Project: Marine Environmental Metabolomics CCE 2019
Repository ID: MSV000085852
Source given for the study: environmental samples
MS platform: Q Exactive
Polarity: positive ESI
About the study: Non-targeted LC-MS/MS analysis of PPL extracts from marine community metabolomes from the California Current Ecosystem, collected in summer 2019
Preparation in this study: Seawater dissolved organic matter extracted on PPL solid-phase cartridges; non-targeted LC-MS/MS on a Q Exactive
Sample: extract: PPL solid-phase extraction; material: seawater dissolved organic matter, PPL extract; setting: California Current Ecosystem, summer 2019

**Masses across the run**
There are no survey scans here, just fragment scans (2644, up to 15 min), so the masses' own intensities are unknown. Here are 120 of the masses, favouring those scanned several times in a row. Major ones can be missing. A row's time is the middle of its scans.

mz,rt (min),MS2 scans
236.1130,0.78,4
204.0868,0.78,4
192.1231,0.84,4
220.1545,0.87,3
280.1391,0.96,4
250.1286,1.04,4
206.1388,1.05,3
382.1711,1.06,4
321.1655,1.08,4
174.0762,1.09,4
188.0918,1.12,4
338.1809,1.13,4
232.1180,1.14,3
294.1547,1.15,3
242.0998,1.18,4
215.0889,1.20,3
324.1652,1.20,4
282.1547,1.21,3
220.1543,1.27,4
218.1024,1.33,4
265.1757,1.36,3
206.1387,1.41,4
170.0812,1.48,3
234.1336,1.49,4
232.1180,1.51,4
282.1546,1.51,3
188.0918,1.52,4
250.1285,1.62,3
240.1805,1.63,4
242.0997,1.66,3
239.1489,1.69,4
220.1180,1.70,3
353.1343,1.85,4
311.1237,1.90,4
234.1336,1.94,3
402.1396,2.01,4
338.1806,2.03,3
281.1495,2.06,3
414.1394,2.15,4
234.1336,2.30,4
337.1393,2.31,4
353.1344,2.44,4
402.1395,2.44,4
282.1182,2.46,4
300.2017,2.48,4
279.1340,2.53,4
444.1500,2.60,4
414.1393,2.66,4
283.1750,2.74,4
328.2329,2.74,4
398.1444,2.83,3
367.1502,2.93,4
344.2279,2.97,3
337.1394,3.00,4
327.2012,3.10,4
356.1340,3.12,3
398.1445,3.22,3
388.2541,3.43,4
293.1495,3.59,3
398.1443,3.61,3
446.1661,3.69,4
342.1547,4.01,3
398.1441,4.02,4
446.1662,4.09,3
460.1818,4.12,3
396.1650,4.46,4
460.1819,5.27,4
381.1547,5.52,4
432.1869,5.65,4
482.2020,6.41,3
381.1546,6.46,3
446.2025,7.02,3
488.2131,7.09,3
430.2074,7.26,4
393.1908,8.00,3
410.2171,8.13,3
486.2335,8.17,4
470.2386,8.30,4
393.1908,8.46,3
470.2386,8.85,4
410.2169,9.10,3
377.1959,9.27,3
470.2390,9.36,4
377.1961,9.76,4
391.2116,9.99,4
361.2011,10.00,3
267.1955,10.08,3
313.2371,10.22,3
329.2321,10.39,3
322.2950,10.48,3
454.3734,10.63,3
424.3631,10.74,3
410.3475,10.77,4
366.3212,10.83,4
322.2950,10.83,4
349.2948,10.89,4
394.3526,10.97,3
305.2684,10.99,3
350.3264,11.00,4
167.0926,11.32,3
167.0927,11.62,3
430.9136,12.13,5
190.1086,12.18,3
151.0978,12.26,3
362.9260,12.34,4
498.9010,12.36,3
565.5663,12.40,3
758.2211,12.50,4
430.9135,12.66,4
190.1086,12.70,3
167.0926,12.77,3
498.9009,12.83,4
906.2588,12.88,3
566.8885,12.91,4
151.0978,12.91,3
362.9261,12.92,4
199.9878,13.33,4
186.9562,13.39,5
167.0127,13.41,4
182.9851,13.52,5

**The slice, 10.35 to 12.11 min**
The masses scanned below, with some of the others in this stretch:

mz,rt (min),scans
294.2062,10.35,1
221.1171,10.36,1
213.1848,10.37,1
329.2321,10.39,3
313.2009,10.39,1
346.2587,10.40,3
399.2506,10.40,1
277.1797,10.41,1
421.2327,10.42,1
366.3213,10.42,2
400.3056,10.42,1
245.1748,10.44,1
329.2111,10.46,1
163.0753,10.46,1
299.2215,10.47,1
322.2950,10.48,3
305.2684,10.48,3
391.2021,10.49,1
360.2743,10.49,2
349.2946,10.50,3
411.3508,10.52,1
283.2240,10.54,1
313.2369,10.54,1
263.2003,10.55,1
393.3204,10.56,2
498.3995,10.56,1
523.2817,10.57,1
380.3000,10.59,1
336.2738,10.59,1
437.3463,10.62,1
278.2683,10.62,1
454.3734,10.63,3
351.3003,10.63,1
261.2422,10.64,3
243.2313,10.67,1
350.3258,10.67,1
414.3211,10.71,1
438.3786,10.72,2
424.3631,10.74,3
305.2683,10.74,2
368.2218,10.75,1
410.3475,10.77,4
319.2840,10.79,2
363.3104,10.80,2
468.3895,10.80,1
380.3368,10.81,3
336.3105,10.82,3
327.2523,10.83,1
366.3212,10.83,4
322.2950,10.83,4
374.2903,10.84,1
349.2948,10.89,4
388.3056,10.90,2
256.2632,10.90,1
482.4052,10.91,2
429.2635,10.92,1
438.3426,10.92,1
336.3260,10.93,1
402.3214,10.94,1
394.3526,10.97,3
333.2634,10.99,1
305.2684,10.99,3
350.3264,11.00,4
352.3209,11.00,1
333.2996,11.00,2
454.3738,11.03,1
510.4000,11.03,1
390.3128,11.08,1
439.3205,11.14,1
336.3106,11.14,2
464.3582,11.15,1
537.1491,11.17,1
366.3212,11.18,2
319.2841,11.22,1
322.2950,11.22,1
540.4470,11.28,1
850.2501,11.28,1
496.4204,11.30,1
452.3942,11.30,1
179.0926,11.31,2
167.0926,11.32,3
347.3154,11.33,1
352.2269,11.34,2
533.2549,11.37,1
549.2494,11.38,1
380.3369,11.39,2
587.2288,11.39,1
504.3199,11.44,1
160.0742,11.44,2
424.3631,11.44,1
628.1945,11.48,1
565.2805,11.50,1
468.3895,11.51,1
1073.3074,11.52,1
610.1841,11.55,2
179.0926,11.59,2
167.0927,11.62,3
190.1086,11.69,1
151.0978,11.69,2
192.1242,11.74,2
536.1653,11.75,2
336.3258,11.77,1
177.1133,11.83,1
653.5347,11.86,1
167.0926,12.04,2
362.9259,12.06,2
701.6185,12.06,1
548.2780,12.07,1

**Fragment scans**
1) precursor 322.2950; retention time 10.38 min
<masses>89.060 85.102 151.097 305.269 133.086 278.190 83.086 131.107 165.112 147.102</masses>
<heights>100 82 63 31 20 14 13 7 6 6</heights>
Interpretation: Tentatively 2-[2-(2-undecoxyethoxy)ethoxy]ethanol, CCCCCCCCCCCOCCOCCOCCO or a related isomer (C17H36O4, [M+NH4]+). Estimated probability 0.67.
Peaks:
305.269 C17H37O4+ (loss of NH3)
165.112 C7H17O4+
151.097 C6H15O4+
147.102 C7H15O3+
131.107 C7H15O2+
85.102 C6H13+
83.086 C6H11+

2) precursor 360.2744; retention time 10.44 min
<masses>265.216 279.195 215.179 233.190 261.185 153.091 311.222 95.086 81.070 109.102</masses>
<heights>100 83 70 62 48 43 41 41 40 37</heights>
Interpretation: Likely formula C19H34O5 ([M+NH4]+, ion C19H38NO5+). Estimated probability 0.99.
Peaks:
261.185 C17H25O2+
233.190 C16H25O+
215.179 C16H23+
153.091 C9H13O2+
109.102 C8H13+
95.086 C7H11+
81.070 C6H9+

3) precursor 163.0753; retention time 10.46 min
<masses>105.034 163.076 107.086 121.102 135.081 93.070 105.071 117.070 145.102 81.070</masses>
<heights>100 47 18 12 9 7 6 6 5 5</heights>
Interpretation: The ion is C10H11O2+. Estimated probability 1.00.
Peaks:
163.076 C10H11O2+ (precursor)
135.081 C9H11O+ (loss of CO)
117.070 C9H9+ (loss of CH2O2)
107.086 C8H11+ (loss of C2O2)
105.071 C8H9+ (loss of C2H2O2)
105.034 C7H5O+ (loss of C3H6O)
93.070 C7H9+ (loss of C3H2O2)
81.070 C6H9+ (loss of C4H2O2)

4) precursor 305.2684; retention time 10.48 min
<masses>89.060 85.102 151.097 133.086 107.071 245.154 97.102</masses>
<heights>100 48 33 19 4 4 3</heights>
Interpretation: Appears at about the same time as scan 1, and the two masses fit one molecule, C17H36O4, as [M+NH4]+ there and [M+H]+ here. [M+H]+ of C17H36O4; probably 2-[2-(2-undecoxyethoxy)ethoxy]ethanol, CCCCCCCCCCCOCCOCCOCCO or a near isomer. Estimated probability 0.70.
Peaks:
151.097 C6H15O4+
107.071 C4H11O3+
85.102 C6H13+

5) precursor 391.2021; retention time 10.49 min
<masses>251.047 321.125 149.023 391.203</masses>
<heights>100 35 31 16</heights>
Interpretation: Likely formula C22H31O4P ([M+H]+, ion C22H32O4P+). Estimated probability 0.98.
Peaks:
391.203 C22H32O4P+ (precursor)
321.125 C17H22O4P+ (loss of C5H10)
251.047 C12H12O4P+
Ranked candidates for C22H31O4P [M+H]+:
11% bis[4-(2-methylbutan-2-yl)phenyl] hydrogen phosphate, CCC(C)(C)c1ccc(OP(=O)(O)Oc2ccc(C(C)(C)CC)cc2)cc1
89% something else

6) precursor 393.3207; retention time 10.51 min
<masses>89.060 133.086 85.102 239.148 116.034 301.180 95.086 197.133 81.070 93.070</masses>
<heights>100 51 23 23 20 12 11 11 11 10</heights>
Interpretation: Likely formula C21H44O6 ([M+H]+, ion C21H45O6+). Estimated probability 0.93.
Peaks:
95.086 C7H11+
93.070 C7H9+
85.102 C6H13+
81.070 C6H9+
Ranked candidates for C21H44O6 [M+H]+:
10% 2-[2-[2-[2-(2-undecoxyethoxy)ethoxy]ethoxy]ethoxy]ethanol, CCCCCCCCCCCOCCOCCOCCOCCOCCO
90% something else

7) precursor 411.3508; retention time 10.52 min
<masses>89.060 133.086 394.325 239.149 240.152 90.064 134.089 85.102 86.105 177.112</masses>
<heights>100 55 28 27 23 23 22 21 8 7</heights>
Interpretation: Tentatively 2-[2-[2-[2-(2-undecoxyethoxy)ethoxy]ethoxy]ethoxy]ethanol, CCCCCCCCCCCOCCOCCOCCOCCOCCO or a related isomer (C21H44O6, [M+NH4]+). What was isolated is the M+1 isotope of that ion. Estimated probability 0.60.

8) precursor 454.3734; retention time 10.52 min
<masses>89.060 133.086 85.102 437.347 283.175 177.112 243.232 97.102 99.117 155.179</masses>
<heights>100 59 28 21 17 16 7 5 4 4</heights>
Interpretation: Tentatively CCCCCCCCCCCOCCOCCOCCOCCOCCOCCO or a related isomer (C23H48O7, [M+NH4]+). Estimated probability 0.66.
Peaks:
437.347 C23H49O7+ (loss of NH3)
243.232 C15H31O2+
177.112 C8H17O4+
133.086 C6H13O3+
97.102 C7H13+
89.060 C4H9O2+
85.102 C6H13+

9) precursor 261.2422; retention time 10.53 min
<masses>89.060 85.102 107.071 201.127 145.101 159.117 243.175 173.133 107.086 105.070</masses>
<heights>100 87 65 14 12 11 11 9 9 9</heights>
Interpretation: Tentatively 2-(2-undecoxyethoxy)ethanol, CCCCCCCCCCCOCCOCCO or a related isomer (C15H32O3, [M+H]+). Estimated probability 0.50.
Peaks:
107.086 C8H11+
107.071 C4H11O3+
85.102 C6H13+
Ranked candidates for C15H32O3 [M+H]+:
24% 2-(2-undecoxyethoxy)ethanol, CCCCCCCCCCCOCCOCCO
76% something else

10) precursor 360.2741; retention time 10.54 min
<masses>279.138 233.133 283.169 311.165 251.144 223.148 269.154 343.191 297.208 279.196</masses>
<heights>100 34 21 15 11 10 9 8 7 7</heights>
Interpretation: The ion is C19H38NO5+. A better scan would help confirm this. Some main peaks are unassigned, so the spectrum may be mixed.

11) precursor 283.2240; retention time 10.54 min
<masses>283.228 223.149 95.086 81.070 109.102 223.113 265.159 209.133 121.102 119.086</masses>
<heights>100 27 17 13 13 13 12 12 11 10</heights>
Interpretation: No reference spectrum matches. No formula scored well. By mass alone: 81.070 C6H9+.

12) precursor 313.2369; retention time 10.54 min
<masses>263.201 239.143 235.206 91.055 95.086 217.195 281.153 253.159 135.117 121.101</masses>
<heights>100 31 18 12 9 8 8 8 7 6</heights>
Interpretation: Tentatively the lipid FA 17:2;O2 methyl ester (C18H32O4, [M+H]+). Estimated probability 0.52.
Peaks:
263.201 C17H27O2+
235.206 C16H27O+ (loss of C2H6O3)
217.195 C16H25+
135.117 C10H15+
121.101 C9H13+
95.086 C7H11+
91.055 C7H7+

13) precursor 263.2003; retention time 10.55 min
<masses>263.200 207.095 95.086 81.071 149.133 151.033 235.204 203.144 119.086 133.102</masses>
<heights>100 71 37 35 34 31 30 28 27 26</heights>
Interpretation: The ion is C17H27O2+. Estimated probability 0.96.
Peaks:
263.200 C17H27O2+ (precursor)
203.144 C14H19O+ (loss of C3H8O)
149.133 C11H17+
133.102 C10H13+
119.086 C9H11+
95.086 C7H11+
81.071 C6H9+

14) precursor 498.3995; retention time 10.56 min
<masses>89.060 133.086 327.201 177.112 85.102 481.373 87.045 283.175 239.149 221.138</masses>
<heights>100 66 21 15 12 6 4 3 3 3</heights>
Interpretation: Tentatively CCCCCCCCCCCOCCOCCOCCOCCOCCOCCOCCO or a related isomer (C25H52O8, [M+NH4]+). Estimated probability 0.55.
Peaks:
177.112 C8H17O4+
133.086 C6H13O3+
89.060 C4H9O2+
85.102 C6H13+

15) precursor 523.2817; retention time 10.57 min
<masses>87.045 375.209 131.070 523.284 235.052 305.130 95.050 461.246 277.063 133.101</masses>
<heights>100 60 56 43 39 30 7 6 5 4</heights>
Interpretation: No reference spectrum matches. Tentative formulas, best first: C28H44O7P+, score 0.58. If right, neutral C28H43O7P, [M+H]+. Under C28H44O7P+: assigned product ions: 461.246 C26H38O5P+, 375.209 C22H32O3P+, 305.130 C17H22O3P+, 277.063 C14H14O4P+, 235.052 C12H12O3P+, 133.101 C10H13+, 131.070 C6H11O3+, 95.050 C6H7O+, 87.045 C4H7O2+.

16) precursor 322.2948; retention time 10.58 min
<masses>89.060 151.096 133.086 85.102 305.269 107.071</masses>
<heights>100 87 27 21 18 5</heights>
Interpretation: Appears at about the same time as scan 4, and together they fit one molecule, C17H36O4, as [M+H]+ there and [M+NH4]+ here. Tentatively 2-[2-(2-undecoxyethoxy)ethoxy]ethanol, CCCCCCCCCCCOCCOCCOCCO or a related isomer (C17H36O4, [M+NH4]+). Estimated probability 0.69.
Peaks:
151.096 C6H15O4+
107.071 C4H11O3+
85.102 C6H13+

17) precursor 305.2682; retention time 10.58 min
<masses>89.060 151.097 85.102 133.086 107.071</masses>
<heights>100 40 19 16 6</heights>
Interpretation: Comes out with scan 1, and together they fit one molecule, C17H36O4, as [M+NH4]+ there and [M+H]+ here. [M+H]+ of C17H36O4; probably 2-[2-(2-undecoxyethoxy)ethoxy]ethanol, CCCCCCCCCCCOCCOCCOCCO or a near isomer. Estimated probability 0.71.
Peaks:
151.097 C6H15O4+
107.071 C4H11O3+
85.102 C6H13+

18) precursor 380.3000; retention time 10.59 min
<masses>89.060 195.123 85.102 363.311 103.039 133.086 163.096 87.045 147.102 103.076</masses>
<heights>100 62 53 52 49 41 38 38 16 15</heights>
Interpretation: Likely formula C19H38O6 ([M+NH4]+, ion C19H42NO6+). Estimated probability 0.97.
Peaks:
195.123 C8H19O5+
163.096 C7H15O4+
147.102 C7H15O3+
133.086 C6H13O3+
103.076 C5H11O2+
103.039 C4H7O3+
89.060 C4H9O2+
87.045 C4H7O2+
85.102 C6H13+
Ranked candidates for C19H38O6 [M+NH4]+:
11% 2-[2-[2-(2-undecoxyethoxy)ethoxy]ethoxy]acetic acid, CCCCCCCCCCCOCCOCCOCCOCC(=O)O
89% something else

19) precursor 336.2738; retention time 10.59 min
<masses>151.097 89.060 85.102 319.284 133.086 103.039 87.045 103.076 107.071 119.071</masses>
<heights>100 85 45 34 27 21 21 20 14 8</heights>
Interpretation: Likely formula C17H34O5 ([M+NH4]+, ion C17H38NO5+). Estimated probability 0.88.
Peaks:
151.097 C6H15O4+
119.071 C5H11O3+
107.071 C4H11O3+
103.076 C5H11O2+
103.039 C4H7O3+
87.045 C4H7O2+
85.102 C6H13+
Ranked candidates for C17H34O5 [M+NH4]+:
25% 2-[2-(2-undecoxyethoxy)ethoxy]acetic acid, CCCCCCCCCCCOCCOCCOCC(=O)O
75% something else

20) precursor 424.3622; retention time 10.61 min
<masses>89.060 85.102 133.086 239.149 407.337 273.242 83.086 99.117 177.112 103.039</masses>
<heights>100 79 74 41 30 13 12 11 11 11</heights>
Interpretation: [M+NH4]+ of C22H46O6; probably Laureth-5, CCCCCCCCCCCCOCCOCCOCCOCCOCCO or a near isomer. Estimated probability 0.79.
Peaks:
407.337 C22H47O6+ (loss of NH3)
239.149 C10H23O6+
103.039 C4H7O3+
99.117 C7H15+
85.102 C6H13+
83.086 C6H11+

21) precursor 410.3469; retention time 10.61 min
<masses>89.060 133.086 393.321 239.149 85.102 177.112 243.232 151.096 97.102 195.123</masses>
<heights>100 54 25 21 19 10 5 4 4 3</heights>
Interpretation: Tentatively 2-[2-[2-[2-(2-undecoxyethoxy)ethoxy]ethoxy]ethoxy]ethanol, CCCCCCCCCCCOCCOCCOCCOCCOCCO or a related isomer (C21H44O6, [M+NH4]+). Estimated probability 0.66.
Peaks:
151.096 C6H15O4+
85.102 C6H13+

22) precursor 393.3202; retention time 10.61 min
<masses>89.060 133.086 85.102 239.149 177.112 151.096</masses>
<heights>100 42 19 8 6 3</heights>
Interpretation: Tentatively 2-[2-[2-[2-(2-undecoxyethoxy)ethoxy]ethoxy]ethoxy]ethanol, CCCCCCCCCCCOCCOCCOCCOCCOCCO or a related isomer (C21H44O6, [M+H]+). Estimated probability 0.52.
Peaks:
85.102 C6H13+

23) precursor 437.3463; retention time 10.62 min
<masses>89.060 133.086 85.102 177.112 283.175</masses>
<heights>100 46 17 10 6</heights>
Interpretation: Appears at about the same time as scan 8, and the two masses fit one molecule, C23H48O7, as [M+NH4]+ there and [M+H]+ here. Tentatively CCCCCCCCCCCOCCOCCOCCOCCOCCOCCO or a related isomer (C23H48O7, [M+H]+). Estimated probability 0.58.
Peaks:
177.112 C8H17O4+
133.086 C6H13O3+
89.060 C4H9O2+
85.102 C6H13+

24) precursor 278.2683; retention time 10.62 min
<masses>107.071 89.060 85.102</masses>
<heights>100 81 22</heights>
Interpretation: Appears at about the same time as scan 9, and together they fit one molecule, C15H32O3, as [M+H]+ there and [M+NH4]+ here. So this ion is probably C15H36NO3+.
Peaks:
107.071 C4H11O3+
85.102 C6H13+
Ranked candidates for C15H32O3 [M+NH4]+:
40% 2-(2-undecoxyethoxy)ethanol, CCCCCCCCCCCOCCOCCO
5% 2-[2-(9-methyldecoxy)ethoxy]ethanol, CC(C)CCCCCCCCOCCOCCO
55% something else

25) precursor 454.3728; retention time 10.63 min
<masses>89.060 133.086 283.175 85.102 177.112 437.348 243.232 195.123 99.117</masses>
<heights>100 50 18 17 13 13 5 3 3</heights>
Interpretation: Tentatively CCCCCCCCCCCOCCOCCOCCOCCOCCOCCO or a related isomer (C23H48O7, [M+NH4]+). Estimated probability 0.66.
Peaks:
437.348 C23H49O7+ (loss of NH3)
243.232 C15H31O2+
177.112 C8H17O4+
133.086 C6H13O3+
89.060 C4H9O2+
85.102 C6H13+

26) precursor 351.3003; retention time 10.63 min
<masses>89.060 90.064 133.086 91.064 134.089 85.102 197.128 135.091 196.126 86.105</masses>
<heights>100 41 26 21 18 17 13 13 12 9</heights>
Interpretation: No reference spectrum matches. No formula scored well. By mass alone: 133.086 C6H13O3+, 89.060 C4H9O2+, 85.102 C6H13+. Commonly read as 133.086 (polyethylene glycol unit), 89.060 (polyethylene glycol unit), though other structures fit.

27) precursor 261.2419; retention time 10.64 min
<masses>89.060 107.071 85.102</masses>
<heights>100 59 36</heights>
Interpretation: [M+H]+ of C15H32O3; probably 2-(2-undecoxyethoxy)ethanol, CCCCCCCCCCCOCCOCCO or a near isomer. Estimated probability 0.72.
Peaks:
107.071 C4H11O3+
85.102 C6H13+

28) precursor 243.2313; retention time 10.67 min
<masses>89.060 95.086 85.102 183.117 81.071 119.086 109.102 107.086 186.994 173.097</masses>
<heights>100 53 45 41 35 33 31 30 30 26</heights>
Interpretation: Likely formula C15H30O2 ([M+H]+, ion C15H31O2+).

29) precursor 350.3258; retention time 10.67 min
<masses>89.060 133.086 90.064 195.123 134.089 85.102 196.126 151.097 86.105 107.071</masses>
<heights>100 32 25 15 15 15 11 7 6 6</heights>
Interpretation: Likely formula C19H40O4 ([M+NH4]+, ion C19H44NO4+). Estimated probability 0.85.
Peaks:
151.097 C6H15O4+
107.071 C4H11O3+
85.102 C6H13+
Ranked candidates for C19H40O4 [M+NH4]+:
45% 2-[2-(2-tridecoxyethoxy)ethoxy]ethanol, CCCCCCCCCCCCCOCCOCCOCCO
55% something else

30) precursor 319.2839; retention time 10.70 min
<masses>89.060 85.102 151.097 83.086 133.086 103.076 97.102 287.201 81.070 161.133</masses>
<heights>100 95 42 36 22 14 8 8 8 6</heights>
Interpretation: [M+H]+ of C18H38O4; probably Triethylene Glycol Monododecyl Ether, CCCCCCCCCCCCOCCOCCOCCO or a near isomer. Estimated probability 0.76.
Peaks:
161.133 C12H17+
151.097 C6H15O4+
103.076 C5H11O2+
97.102 C7H13+
85.102 C6H13+
83.086 C6H11+
81.070 C6H9+

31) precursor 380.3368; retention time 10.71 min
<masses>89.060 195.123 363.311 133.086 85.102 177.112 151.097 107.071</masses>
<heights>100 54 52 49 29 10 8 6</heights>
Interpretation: [M+NH4]+ of C20H42O5; probably 3,6,9,12-Tetraoxatetracosan-1-ol, CCCCCCCCCCCCOCCOCCOCCOCCO or a near isomer. Estimated probability 0.83.
Peaks:
195.123 C8H19O5+
151.097 C6H15O4+
107.071 C4H11O3+
85.102 C6H13+

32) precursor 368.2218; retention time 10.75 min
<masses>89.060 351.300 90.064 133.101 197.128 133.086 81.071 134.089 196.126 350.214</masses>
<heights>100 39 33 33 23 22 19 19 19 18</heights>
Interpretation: The ion is C23H30NO3+. A better scan would help confirm this. Estimated probability 0.96.
Peaks:
350.214 C23H28NO2+ (loss of H2O)
196.126 C15H16+•
133.101 C10H13+
81.071 C6H9+

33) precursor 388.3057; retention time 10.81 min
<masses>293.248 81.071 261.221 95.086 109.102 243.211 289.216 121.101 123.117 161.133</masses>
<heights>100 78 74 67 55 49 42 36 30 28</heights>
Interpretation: Likely formula C21H38O5 ([M+NH4]+, ion C21H42NO5+). Estimated probability 0.98.
Peaks:
293.248 C19H33O2+
261.221 C18H29O+
243.211 C18H27+
161.133 C12H17+
123.117 C9H15+
121.101 C9H13+
109.102 C8H13+
95.086 C7H11+
81.071 C6H9+

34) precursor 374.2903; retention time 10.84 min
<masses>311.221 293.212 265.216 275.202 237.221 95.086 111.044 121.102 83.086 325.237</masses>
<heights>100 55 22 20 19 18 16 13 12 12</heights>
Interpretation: Likely formula C20H36O5 ([M+NH4]+, ion C20H40NO5+). Estimated probability 0.96.
Peaks:
293.212 C18H29O3+
275.202 C18H27O2+
265.216 C17H29O2+
121.102 C9H13+
111.044 C6H7O2+
95.086 C7H11+
83.086 C6H11+

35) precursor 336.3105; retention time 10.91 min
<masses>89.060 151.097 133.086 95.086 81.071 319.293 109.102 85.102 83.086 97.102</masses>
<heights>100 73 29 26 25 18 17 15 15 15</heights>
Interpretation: This mass peaks at the same time as that of scan 30, and together they fit one molecule, C18H38O4, as [M+H]+ there and [M+NH4]+ here. [M+NH4]+ of C18H38O4; probably Triethylene Glycol Monododecyl Ether, CCCCCCCCCCCCOCCOCCOCCO or a near isomer. Estimated probability 0.78. Likely class: Organooxygen compounds.
Peaks:
151.097 C6H15O4+
109.102 C8H13+
97.102 C7H13+
95.086 C7H11+
85.102 C6H13+
83.086 C6H11+
81.071 C6H9+

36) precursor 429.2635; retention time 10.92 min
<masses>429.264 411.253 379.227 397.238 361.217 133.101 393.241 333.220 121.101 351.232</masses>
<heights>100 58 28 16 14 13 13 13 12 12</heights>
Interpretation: The ion is C26H37O5+. Estimated probability 0.99.
Peaks:
429.264 C26H37O5+ (precursor)
411.253 C26H35O4+ (loss of H2O)
397.238 C25H33O4+ (loss of CH4O)
361.217 C25H29O2+
351.232 C24H31O2+ (loss of C2H6O3)
133.101 C10H13+
121.101 C9H13+

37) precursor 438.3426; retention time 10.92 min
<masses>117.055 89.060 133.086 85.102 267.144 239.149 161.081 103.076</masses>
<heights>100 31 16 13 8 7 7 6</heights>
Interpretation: Likely formula C22H44O7 ([M+NH4]+, ion C22H48NO7+). Estimated probability 0.98.
Peaks:
239.149 C10H23O6+
161.081 C7H13O4+
133.086 C6H13O3+
117.055 C5H9O3+
103.076 C5H11O2+
89.060 C4H9O2+
85.102 C6H13+
Ranked candidates for C22H44O7 [M+NH4]+:
17% CCCCCCCCCCCOCCOCCOCCOCCOCC(=O)OC (in silico)
83% something else

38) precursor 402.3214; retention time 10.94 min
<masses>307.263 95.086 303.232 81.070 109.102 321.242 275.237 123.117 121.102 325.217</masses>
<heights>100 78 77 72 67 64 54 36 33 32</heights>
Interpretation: Likely formula C22H40O5 ([M+NH4]+, ion C22H44NO5+). Estimated probability 0.95.
Peaks:
307.263 C20H35O2+
275.237 C19H31O+
123.117 C9H15+
121.102 C9H13+
109.102 C8H13+
95.086 C7H11+
81.070 C6H9+

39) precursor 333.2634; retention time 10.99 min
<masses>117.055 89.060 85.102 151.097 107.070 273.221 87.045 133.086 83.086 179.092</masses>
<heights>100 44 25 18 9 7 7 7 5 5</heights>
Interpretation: Likely formula C18H36O5 ([M+H]+, ion C18H37O5+). Estimated probability 0.90.
Peaks:
179.092 C7H15O5+
151.097 C6H15O4+
117.055 C5H9O3+
107.070 C4H11O3+
87.045 C4H7O2+
85.102 C6H13+
83.086 C6H11+

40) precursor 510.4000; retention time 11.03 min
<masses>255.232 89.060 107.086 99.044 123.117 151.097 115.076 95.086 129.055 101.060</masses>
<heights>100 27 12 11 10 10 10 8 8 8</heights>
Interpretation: Likely formula C26H52O8 ([M+NH4]+, ion C26H56NO8+). A better scan would help confirm this. Estimated probability 0.90.
Peaks:
255.232 C16H31O2+
151.097 C6H15O4+
129.055 C6H9O3+
123.117 C9H15+
115.076 C6H11O2+
107.086 C8H11+
101.060 C5H9O2+
99.044 C5H7O2+
95.086 C7H11+
89.060 C4H9O2+
Ranked candidates for C26H52O8 [M+NH4]+:
42% CCCCCCCCCCCCCOCCOCCOCCOCCOCCOCC(=O)OC
58% something else

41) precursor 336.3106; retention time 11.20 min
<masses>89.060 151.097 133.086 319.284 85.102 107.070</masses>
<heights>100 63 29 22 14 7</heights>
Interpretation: [M+NH4]+ of C18H38O4; probably Triethylene Glycol Monododecyl Ether, CCCCCCCCCCCCOCCOCCOCCO or a near isomer. Estimated probability 0.72.
Peaks:
151.097 C6H15O4+
107.070 C4H11O3+
85.102 C6H13+

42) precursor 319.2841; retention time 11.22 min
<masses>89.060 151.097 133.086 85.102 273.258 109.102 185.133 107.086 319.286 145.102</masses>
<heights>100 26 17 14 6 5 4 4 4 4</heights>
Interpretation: Appears at about the same time as scan 41, and the two masses fit one molecule, C18H38O4, as [M+NH4]+ there and [M+H]+ here. The ion is then C18H39O4+.
Peaks:
319.286 C18H39O4+ (precursor)
151.097 C6H15O4+
109.102 C8H13+
85.102 C6H13+

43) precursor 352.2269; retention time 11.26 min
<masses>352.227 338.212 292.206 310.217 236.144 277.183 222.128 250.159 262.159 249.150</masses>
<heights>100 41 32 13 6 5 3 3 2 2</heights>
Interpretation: Likely formula C23H29NO2 ([M+H]+, ion C23H30NO2+). Estimated probability 0.76.
Peaks:
352.227 C23H30NO2+ (precursor)
338.212 C22H28NO2+ (loss of CH2)
310.217 C21H28NO+ (loss of C2H2O)
292.206 C21H26N+ (loss of C2H4O2)
277.183 C20H23N+•
236.144 C17H18N+
222.128 C16H16N+

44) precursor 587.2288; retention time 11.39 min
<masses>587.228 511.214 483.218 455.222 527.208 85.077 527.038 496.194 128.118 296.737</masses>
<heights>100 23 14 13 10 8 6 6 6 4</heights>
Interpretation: Best ion formula, uncertain: C35H31N4O5+. A better scan would help confirm this. Estimated probability 0.73.
Peaks:
587.228 C35H31N4O5+ (precursor)
527.208 C33H27N4O3+ (loss of C2H4O2)
511.214 C33H27N4O2+ (loss of C2H4O3)
496.194 C34H26NO3+ (loss of CH5N3O2)
128.118 C6H14N3+
85.077 C4H9N2+
Ranked candidates for C35H30N4O5 [M+H]+:
27% C=CC1=C(C)c2cc3[nH]c(c(C=CC(=O)O)c3C)c3c4nc(cc5[nH]c(cc1n2)c(C)c5C=C)C(C)=C4C(=O)C3C(=O)OC
73% something else

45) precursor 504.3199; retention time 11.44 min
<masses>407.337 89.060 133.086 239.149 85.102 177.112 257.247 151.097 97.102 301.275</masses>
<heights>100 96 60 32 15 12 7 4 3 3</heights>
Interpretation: [M+NH4]+ of C22H46O9S; probably C12-alkyl-5-ethoxy-sulfate, CCCCCCCCCCCCOCCOCCOCCOCCOCCOS(=O)(=O)O or a near isomer. Estimated probability 0.74. Likely class: Organic sulfuric acids and derivatives.
Peaks:
407.337 C22H47O6+ (loss of H3NO3S)
239.149 C10H23O6+
177.112 C8H17O4+
151.097 C6H15O4+
133.086 C6H13O3+
89.060 C4H9O2+
85.102 C6H13+

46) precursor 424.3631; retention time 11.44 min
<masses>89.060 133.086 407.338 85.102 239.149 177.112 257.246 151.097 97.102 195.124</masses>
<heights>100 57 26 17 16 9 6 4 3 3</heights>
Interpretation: [M+NH4]+ of C22H46O6; probably Laureth-5, CCCCCCCCCCCCOCCOCCOCCOCCOCCO or a near isomer. Estimated probability 0.82.
Peaks:
407.338 C22H47O6+ (loss of NH3)
239.149 C10H23O6+
151.097 C6H15O4+
85.102 C6H13+

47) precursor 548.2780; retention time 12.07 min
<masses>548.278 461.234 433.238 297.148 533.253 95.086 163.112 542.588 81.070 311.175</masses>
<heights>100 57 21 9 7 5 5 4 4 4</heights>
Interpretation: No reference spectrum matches. No formula scored well. By mass alone: 163.112 C11H15O+, 95.086 C7H11+, 81.070 C6H9+.

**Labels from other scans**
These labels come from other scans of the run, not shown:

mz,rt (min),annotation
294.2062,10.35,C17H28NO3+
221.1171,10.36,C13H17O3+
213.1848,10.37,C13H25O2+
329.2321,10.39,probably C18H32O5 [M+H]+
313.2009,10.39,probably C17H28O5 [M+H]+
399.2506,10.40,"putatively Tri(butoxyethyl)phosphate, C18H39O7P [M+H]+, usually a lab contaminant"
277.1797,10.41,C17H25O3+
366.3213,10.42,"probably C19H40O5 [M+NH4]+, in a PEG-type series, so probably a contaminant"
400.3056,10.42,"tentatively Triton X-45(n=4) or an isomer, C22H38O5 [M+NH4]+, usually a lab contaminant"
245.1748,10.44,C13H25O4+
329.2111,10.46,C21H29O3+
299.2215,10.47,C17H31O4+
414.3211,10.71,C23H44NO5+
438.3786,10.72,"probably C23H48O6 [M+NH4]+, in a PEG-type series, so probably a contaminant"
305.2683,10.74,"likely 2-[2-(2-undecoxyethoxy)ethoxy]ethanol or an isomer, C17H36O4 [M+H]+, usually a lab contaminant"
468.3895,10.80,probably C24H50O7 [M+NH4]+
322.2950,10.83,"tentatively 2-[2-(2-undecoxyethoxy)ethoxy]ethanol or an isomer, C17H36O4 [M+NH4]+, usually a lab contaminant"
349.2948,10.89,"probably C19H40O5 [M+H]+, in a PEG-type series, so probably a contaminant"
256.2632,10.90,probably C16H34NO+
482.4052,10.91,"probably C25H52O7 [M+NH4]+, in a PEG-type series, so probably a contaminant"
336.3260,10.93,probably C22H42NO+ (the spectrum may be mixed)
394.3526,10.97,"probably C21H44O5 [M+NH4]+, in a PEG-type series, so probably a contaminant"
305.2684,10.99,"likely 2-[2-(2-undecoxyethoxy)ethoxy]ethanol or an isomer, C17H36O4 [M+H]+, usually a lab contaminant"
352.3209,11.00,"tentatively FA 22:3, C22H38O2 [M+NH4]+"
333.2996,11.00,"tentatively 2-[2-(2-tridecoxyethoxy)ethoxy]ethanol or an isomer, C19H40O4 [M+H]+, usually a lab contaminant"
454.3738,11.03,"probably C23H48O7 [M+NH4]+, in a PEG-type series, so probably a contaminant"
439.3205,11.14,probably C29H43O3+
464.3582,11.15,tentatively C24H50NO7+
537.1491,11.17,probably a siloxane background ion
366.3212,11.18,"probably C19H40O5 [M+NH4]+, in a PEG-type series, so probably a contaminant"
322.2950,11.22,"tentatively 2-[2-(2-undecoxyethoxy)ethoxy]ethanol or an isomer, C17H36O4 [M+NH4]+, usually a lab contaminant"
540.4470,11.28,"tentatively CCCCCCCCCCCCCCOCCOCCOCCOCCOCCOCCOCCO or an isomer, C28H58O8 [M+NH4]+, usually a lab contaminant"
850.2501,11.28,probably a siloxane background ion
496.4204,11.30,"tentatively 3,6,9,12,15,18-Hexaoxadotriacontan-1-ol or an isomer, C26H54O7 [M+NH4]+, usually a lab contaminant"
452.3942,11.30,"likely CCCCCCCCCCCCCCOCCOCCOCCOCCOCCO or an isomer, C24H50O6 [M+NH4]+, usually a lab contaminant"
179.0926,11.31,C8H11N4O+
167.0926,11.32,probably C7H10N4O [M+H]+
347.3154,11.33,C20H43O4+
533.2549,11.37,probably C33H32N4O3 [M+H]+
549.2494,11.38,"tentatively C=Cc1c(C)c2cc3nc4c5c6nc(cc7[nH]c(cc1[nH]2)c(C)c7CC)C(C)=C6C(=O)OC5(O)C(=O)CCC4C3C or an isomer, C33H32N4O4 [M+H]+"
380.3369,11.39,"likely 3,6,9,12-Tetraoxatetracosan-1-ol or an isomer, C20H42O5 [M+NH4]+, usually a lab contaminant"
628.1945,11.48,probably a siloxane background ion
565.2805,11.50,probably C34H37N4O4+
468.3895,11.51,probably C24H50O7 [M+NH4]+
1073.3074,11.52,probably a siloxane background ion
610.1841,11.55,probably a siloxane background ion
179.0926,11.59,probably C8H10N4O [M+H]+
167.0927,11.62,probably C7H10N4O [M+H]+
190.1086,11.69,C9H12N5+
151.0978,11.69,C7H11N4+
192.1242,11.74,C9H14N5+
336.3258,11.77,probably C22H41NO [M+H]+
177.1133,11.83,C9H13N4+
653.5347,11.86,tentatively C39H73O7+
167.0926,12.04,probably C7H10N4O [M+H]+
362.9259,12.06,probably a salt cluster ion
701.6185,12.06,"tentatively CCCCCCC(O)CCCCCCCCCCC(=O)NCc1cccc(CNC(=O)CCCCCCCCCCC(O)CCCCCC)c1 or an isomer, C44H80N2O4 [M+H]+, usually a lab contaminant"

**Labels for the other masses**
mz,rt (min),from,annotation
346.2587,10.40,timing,probably [M+NH4]+ of the molecule that gives 329.2321 (C18H32O5)
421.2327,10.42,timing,"probably [M+Na]+ of the molecule that gives 399.2506 (putatively Tri(butoxyethyl)phosphate), usually a lab contaminant"
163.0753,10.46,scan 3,C10H11O2+
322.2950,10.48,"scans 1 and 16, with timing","probably [M+NH4]+ of the molecule that gives 305.2684 (likely 2-[2-(2-undecoxyethoxy)ethoxy]ethanol or an isomer), usually a lab contaminant"
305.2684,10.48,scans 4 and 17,"likely 2-[2-(2-undecoxyethoxy)ethoxy]ethanol or an isomer, C17H36O4 [M+H]+, usually a lab contaminant"
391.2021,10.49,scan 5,probably C22H31O4P [M+H]+
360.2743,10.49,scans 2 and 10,probably C19H34O5 [M+NH4]+
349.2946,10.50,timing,"probably [M+H]+ of the molecule that gives 366.3213 (C19H40O5), in a PEG-type series, so probably a contaminant"
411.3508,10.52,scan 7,perhaps an isotope peak of C21H48NO6+
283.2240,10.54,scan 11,unknown
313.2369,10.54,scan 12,"tentatively FA 17:2;O2 methyl ester, C18H32O4 [M+H]+"
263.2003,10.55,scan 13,C17H27O2+
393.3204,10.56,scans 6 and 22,"tentatively 2-[2-[2-[2-(2-undecoxyethoxy)ethoxy]ethoxy]ethoxy]ethanol or an isomer, C21H44O6 [M+H]+, usually a lab contaminant"
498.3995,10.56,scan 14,"tentatively CCCCCCCCCCCOCCOCCOCCOCCOCCOCCOCCO or an isomer, C25H52O8 [M+NH4]+, usually a lab contaminant"
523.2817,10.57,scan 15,unknown
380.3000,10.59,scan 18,probably C19H38O6 [M+NH4]+
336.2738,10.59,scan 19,probably C17H34O5 [M+NH4]+
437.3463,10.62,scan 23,"tentatively CCCCCCCCCCCOCCOCCOCCOCCOCCOCCO or an isomer, C23H48O7 [M+H]+, usually a lab contaminant"
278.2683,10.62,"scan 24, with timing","probably [M+NH4]+ of the molecule that gives 261.2422 (likely 2-(2-undecoxyethoxy)ethanol or an isomer), usually a lab contaminant"
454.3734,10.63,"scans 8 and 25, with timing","probably [M+NH4]+ of the molecule that gives 437.3463 (tentatively CCCCCCCCCCCOCCOCCOCCOCCOCCOCCO or an isomer), usually a lab contaminant"
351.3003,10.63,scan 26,unknown
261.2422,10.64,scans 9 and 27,"likely 2-(2-undecoxyethoxy)ethanol or an isomer, C15H32O3 [M+H]+, usually a lab contaminant"
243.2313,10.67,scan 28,probably C15H30O2 [M+H]+
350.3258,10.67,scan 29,"probably C19H40O4 [M+NH4]+, in a PEG-type series, so probably a contaminant"
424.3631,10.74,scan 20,"likely Laureth-5 or an isomer, C22H46O6 [M+NH4]+, usually a lab contaminant"
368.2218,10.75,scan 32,probably C23H30NO3+
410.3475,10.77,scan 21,"tentatively 2-[2-[2-[2-(2-undecoxyethoxy)ethoxy]ethoxy]ethoxy]ethanol or an isomer, C21H44O6 [M+NH4]+, usually a lab contaminant"
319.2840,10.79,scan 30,"likely Triethylene Glycol Monododecyl Ether or an isomer, C18H38O4 [M+H]+, usually a lab contaminant"
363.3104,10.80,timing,"probably [M+H]+ of the molecule that gives 380.3368 (likely 3,6,9,12-Tetraoxatetracosan-1-ol or an isomer), usually a lab contaminant"
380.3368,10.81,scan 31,"likely 3,6,9,12-Tetraoxatetracosan-1-ol or an isomer, C20H42O5 [M+NH4]+, usually a lab contaminant"
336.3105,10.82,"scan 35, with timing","probably [M+NH4]+ of the molecule that gives 319.2840 (likely Triethylene Glycol Monododecyl Ether or an isomer), usually a lab contaminant"
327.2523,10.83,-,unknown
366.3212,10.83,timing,"probably [M+NH4]+ of the molecule that gives 349.2948 (C19H40O5), in a PEG-type series, so probably a contaminant"
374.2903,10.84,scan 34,probably C20H36O5 [M+NH4]+
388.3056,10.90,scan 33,probably C21H38O5 [M+NH4]+
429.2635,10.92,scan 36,C26H37O5+
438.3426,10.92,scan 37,probably C22H44O7 [M+NH4]+
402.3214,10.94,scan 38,probably C22H40O5 [M+NH4]+
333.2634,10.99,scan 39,probably C18H36O5 [M+H]+
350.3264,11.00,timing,"probably [M+NH4]+ of the molecule that gives 333.2996 (tentatively 2-[2-(2-tridecoxyethoxy)ethoxy]ethanol or an isomer), usually a lab contaminant"
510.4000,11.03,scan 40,probably C26H52O8 [M+NH4]+
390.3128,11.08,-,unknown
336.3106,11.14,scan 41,"likely Triethylene Glycol Monododecyl Ether or an isomer, C18H38O4 [M+NH4]+, usually a lab contaminant"
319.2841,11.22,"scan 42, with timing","probably [M+H]+ of the molecule that gives 336.3106 (likely Triethylene Glycol Monododecyl Ether or an isomer), usually a lab contaminant"
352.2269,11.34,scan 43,probably C23H29NO2 [M+H]+
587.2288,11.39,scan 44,tentatively C35H31N4O5+
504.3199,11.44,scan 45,"likely C12-alkyl-5-ethoxy-sulfate or an isomer, C22H46O9S [M+NH4]+, usually a lab contaminant"
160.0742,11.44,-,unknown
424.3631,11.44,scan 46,"likely Laureth-5 or an isomer, C22H46O6 [M+NH4]+, usually a lab contaminant"
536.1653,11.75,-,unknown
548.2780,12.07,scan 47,unknown

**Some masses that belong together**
- At 10.39 min, 2 masses probably come from one molecule, C18H32O5: 329.2321 [M+H]+ and 346.2587 [M+NH4]+.
- At 10.40 min, 2 masses probably come from one molecule, putatively Tri(butoxyethyl)phosphate (C18H39O7P), usually a lab contaminant: 399.2506 [M+H]+ and 421.2327 [M+Na]+.
- At 10.42 min, 2 masses probably come from one molecule, C19H40O5, in a PEG-type series, so probably a contaminant: 366.3213 [M+NH4]+ and 349.2946 [M+H]+.
- At 10.48 min, 2 masses probably come from one molecule, likely 2-[2-(2-undecoxyethoxy)ethoxy]ethanol or an isomer (C17H36O4), usually a lab contaminant: 305.2684 [M+H]+ and 322.2950 [M+NH4]+.
- At 10.62 min, 2 masses probably come from one molecule, tentatively CCCCCCCCCCCOCCOCCOCCOCCOCCOCCO or an isomer (C23H48O7), usually a lab contaminant: 437.3463 [M+H]+ and 454.3734 [M+NH4]+.
- At 10.64 min, 2 masses probably come from one molecule, likely 2-(2-undecoxyethoxy)ethanol or an isomer (C15H32O3), usually a lab contaminant: 261.2422 [M+H]+ and 278.2683 [M+NH4]+.
- At 10.79 min, 2 masses probably come from one molecule, likely Triethylene Glycol Monododecyl Ether or an isomer (C18H38O4), usually a lab contaminant: 319.2840 [M+H]+ and 336.3105 [M+NH4]+.
- At 10.81 min, 2 masses probably come from one molecule, likely 3,6,9,12-Tetraoxatetracosan-1-ol or an isomer (C20H42O5), usually a lab contaminant: 380.3368 [M+NH4]+ and 363.3104 [M+H]+.
- At 10.89 min, 2 masses probably come from one molecule, C19H40O5, in a PEG-type series, so probably a contaminant: 349.2948 [M+H]+ and 366.3212 [M+NH4]+.
- At 11.00 min, 2 masses probably come from one molecule, tentatively 2-[2-(2-tridecoxyethoxy)ethoxy]ethanol or an isomer (C19H40O4), usually a lab contaminant: 333.2996 [M+H]+ and 350.3264 [M+NH4]+.
- At 11.14 min, 2 masses probably come from one molecule, likely Triethylene Glycol Monododecyl Ether or an isomer (C18H38O4), usually a lab contaminant: 336.3106 [M+NH4]+ and 319.2841 [M+H]+.